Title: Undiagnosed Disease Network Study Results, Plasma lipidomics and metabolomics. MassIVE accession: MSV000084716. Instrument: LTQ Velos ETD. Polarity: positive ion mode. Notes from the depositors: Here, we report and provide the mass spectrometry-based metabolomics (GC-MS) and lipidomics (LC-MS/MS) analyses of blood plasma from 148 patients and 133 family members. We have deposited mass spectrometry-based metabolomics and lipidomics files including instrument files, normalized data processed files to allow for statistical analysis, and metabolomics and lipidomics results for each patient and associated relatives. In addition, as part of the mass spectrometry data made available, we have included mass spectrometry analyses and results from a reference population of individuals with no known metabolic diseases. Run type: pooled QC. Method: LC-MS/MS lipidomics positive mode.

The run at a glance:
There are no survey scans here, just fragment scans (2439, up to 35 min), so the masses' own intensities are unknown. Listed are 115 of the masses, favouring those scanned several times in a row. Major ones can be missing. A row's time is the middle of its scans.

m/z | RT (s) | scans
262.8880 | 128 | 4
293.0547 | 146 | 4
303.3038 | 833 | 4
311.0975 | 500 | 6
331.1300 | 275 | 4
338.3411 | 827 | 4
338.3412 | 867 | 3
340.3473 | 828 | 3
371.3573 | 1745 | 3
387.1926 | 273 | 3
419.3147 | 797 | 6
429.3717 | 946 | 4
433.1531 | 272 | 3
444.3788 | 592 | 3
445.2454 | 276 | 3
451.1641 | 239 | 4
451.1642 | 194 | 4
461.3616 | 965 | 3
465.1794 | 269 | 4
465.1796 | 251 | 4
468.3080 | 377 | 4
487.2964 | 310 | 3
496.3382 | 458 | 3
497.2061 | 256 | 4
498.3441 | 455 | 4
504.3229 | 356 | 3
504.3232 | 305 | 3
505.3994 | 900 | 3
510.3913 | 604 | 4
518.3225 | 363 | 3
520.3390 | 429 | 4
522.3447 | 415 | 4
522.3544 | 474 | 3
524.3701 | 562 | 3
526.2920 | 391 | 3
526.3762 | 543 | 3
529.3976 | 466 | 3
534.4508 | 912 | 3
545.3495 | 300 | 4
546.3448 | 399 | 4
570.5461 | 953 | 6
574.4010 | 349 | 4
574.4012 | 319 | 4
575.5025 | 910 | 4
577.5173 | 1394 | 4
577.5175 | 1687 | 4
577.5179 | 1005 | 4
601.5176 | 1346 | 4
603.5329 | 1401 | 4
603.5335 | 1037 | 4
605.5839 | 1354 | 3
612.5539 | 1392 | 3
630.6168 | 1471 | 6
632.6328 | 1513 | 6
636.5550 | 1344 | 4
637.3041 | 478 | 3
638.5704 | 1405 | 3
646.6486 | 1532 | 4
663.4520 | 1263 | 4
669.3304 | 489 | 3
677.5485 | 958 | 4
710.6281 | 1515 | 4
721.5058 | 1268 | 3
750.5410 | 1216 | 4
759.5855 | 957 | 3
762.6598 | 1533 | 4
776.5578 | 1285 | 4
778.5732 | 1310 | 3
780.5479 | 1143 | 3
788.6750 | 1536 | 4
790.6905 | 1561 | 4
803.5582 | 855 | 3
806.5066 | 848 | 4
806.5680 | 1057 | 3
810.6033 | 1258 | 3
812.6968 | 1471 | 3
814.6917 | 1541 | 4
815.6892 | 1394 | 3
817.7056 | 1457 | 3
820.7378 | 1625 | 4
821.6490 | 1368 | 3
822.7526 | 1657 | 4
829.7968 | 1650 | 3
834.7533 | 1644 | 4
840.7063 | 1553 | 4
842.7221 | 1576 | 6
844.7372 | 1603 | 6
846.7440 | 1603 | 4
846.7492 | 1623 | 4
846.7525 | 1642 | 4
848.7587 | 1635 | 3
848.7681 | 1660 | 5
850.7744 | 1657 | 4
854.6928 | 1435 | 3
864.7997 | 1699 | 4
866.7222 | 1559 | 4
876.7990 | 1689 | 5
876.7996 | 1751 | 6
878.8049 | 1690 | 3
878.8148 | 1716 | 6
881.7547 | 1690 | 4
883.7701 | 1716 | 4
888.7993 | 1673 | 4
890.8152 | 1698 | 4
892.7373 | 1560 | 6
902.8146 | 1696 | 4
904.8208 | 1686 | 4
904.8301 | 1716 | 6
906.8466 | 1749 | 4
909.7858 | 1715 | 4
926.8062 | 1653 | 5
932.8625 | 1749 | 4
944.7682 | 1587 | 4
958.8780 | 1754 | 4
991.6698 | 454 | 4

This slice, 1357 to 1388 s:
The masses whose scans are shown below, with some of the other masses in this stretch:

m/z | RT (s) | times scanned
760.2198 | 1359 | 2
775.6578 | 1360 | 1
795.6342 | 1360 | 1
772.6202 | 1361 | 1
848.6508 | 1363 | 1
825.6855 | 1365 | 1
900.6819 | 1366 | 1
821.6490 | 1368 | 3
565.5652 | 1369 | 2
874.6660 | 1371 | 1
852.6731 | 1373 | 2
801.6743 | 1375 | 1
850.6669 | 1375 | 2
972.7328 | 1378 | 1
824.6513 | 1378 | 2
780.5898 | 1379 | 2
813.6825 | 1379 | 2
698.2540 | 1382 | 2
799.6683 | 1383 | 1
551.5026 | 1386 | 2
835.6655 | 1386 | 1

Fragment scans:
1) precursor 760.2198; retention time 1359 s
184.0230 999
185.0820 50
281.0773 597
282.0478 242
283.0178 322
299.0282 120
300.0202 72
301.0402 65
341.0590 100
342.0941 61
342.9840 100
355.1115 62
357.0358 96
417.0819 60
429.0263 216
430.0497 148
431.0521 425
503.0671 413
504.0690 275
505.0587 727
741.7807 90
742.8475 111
Likely siloxane background ion. A better scan would help confirm this. Estimated probability 0.93.

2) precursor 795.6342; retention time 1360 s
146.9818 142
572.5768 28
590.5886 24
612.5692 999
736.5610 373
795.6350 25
Ion C44H89N2NaO6P+, likely [M+Na]+ of C44H89N2O6P; structure open. Estimated probability 0.76. Likely class: Sphingolipids.
Peak formulas, by exact mass: 146.9818 C2H5NaO4P+; 612.5692 C39H75NNaO2+; 736.5610 C41H80NNaO6P+ (C3H9N lost); 795.6350 C44H89N2NaO6P+ precursor

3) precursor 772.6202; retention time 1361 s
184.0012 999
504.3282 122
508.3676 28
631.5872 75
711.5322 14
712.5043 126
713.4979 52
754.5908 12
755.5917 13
Tentatively the lipid PC O-36:2 (C44H86NO7P, [M+H]+). A better scan would help confirm this. Estimated probability 0.68.
Peak formulas, by exact mass: 184.0012 C3H7NO6P+

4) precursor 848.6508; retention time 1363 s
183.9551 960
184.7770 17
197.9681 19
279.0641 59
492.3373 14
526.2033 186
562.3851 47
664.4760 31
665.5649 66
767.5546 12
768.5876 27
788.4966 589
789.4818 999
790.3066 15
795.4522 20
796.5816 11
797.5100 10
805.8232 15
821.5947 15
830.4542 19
Tentative composition C50H91NO7P+. A better scan would help confirm this. Some main peaks are unassigned, so the spectrum may be mixed.

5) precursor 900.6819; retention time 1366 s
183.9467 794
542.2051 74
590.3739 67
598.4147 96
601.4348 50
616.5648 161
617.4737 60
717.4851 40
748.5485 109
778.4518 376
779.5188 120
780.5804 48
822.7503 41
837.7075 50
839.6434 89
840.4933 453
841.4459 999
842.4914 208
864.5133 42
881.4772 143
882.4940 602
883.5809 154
Tentative composition C54H95NO7P+. A better scan would help confirm this. Some main peaks are unassigned, so the spectrum may be mixed.

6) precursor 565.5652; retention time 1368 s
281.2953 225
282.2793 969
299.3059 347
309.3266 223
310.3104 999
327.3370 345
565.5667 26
Likely N-[2-(hexadecanoylamino)ethyl]octadecanamide, CCCCCCCCCCCCCCCCCC(=O)NCCNC(=O)CCCCCCCCCCCCCCC or a close isomer (C36H72N2O2, [M+H]+). Estimated probability 0.73. Likely class: Fatty Acyls.
Peak formulas, by exact mass: 281.2953 C18H37N2+; 282.2793 C18H36NO+; 299.3059 C18H39N2O+; 309.3266 C20H41N2+; 310.3104 C20H40NO+; 327.3370 C20H43N2O+; 565.5667 C36H73N2O2+ precursor

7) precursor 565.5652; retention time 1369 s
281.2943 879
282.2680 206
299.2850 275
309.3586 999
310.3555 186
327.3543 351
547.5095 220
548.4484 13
Ion formula C36H73N2O2+; adduct and structure open. A better scan would help confirm this. Some main peaks are unassigned, so the spectrum may be mixed.

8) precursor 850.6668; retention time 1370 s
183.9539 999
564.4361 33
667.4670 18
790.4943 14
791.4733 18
Tentative composition C50H93NO7P+.

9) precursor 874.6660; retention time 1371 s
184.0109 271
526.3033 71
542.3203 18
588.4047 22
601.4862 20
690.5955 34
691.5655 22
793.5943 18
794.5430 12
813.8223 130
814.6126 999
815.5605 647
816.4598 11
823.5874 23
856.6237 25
Tentative composition C52H93NO7P+. A better scan would help confirm this. Some main peaks are unassigned, so the spectrum may be mixed.

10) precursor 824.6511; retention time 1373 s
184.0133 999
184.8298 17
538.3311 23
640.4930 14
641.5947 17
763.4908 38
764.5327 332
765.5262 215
Tentative composition C48H91NO7P+. A better scan would help confirm this. Estimated probability 0.83.

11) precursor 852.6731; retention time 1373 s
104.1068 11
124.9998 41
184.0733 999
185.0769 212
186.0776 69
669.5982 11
Likely the lipid PC O-42:5 (C50H92NO7P, [M+H]+). What was isolated is the M+2 isotope of that ion. Estimated probability 0.77.

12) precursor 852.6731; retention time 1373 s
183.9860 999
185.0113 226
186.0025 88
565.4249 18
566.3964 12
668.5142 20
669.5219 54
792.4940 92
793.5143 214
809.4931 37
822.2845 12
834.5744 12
Tentative composition C50H93NO7P+. What was isolated is the M+2 isotope of that ion.

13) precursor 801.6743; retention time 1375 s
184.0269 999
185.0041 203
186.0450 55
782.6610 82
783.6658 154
Tentative composition C46H92N2O6P+. What was isolated is the M+2 isotope of that ion.

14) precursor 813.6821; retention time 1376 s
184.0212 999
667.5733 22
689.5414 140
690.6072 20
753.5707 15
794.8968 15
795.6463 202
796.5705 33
Ion formula C47H94N2O6P+; adduct and structure open. A better scan would help confirm this. Some main peaks are unassigned, so the spectrum may be mixed.

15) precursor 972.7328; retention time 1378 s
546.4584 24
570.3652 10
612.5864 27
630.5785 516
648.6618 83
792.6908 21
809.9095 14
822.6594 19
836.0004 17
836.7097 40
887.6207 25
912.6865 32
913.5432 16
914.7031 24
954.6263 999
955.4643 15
Ion formula C54H102NO13+; adduct and structure open. A better scan would help confirm this. Some main peaks are unassigned, so the spectrum may be mixed.

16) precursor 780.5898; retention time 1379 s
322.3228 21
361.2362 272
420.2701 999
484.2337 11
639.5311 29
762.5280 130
Tentative composition C45H83NO7P+. A better scan would help confirm this.

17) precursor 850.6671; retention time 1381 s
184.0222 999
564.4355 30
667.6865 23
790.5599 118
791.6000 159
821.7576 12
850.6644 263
Tentative composition C50H93NO7P+. A better scan would help confirm this.

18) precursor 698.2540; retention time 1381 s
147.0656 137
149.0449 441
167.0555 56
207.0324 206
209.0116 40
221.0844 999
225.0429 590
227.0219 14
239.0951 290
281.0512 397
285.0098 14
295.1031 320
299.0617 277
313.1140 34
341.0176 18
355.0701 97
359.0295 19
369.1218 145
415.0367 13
Low-mass fragments fit 149.0449 C5H9O5+, 147.0656 C6H11O4+. Formula: undetermined. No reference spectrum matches.

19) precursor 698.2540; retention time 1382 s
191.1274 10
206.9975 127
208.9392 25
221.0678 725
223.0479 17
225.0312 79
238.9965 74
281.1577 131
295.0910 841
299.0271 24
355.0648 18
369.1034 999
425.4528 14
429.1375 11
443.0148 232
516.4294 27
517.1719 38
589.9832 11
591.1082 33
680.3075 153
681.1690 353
Likely siloxane background ion. A better scan would help confirm this. Estimated probability 0.93.

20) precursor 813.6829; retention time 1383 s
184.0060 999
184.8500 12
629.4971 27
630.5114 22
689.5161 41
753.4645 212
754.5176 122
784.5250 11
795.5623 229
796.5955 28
Ion formula C47H94N2O6P+; adduct and structure open. A better scan would help confirm this.

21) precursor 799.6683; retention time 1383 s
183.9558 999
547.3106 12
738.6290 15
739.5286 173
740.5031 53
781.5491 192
Tentative composition C46H92N2O6P+. A better scan would help confirm this.

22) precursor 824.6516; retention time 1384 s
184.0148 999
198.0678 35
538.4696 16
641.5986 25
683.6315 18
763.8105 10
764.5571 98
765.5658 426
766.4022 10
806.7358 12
Ion C48H91NO7P+, likely [M+H]+ of C48H90NO7P; structure open. A better scan would help confirm this. Estimated probability 0.79.
Peak formulas, by exact mass: 184.0148 C7H7NO3P+

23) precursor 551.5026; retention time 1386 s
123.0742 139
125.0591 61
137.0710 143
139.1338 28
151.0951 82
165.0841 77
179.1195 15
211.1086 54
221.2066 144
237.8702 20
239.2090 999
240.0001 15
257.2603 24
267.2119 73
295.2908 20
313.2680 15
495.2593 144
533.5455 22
Ion formula C35H67O4+; adduct and structure open. A better scan would help confirm this. Some main peaks are unassigned, so the spectrum may be mixed.

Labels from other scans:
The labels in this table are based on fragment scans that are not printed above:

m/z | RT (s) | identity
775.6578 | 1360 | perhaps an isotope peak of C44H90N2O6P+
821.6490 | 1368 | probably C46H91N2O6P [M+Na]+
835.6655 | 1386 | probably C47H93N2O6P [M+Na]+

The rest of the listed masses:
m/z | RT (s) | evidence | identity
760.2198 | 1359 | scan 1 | probably a siloxane background ion
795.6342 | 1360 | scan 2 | probably C44H89N2O6P [M+Na]+
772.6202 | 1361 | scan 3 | tentatively PC O-36:2, C44H86NO7P [M+H]+
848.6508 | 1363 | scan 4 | tentatively C50H91NO7P+ (the spectrum may be mixed)
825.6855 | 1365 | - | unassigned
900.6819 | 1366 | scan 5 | tentatively C54H95NO7P+ (the spectrum may be mixed)
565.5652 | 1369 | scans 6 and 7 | likely N-[2-(hexadecanoylamino)ethyl]octadecanamide or an isomer, C36H72N2O2 [M+H]+, usually a lab contaminant
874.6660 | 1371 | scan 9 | tentatively C52H93NO7P+ (the spectrum may be mixed)
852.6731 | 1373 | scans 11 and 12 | perhaps an isotope peak of C50H93NO7P+
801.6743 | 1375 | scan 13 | perhaps an isotope peak of C46H92N2O6P+
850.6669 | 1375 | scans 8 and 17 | tentatively C50H93NO7P+
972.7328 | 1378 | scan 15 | probably C54H102NO13+ (the spectrum may be mixed)
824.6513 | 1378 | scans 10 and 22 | probably C48H90NO7P [M+H]+
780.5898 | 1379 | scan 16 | tentatively C45H83NO7P+
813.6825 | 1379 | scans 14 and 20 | probably C47H94N2O6P+ (the spectrum may be mixed)
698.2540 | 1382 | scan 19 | probably a siloxane background ion
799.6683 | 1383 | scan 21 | tentatively C46H92N2O6P+
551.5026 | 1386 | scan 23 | probably C35H67O4+ (the spectrum may be mixed)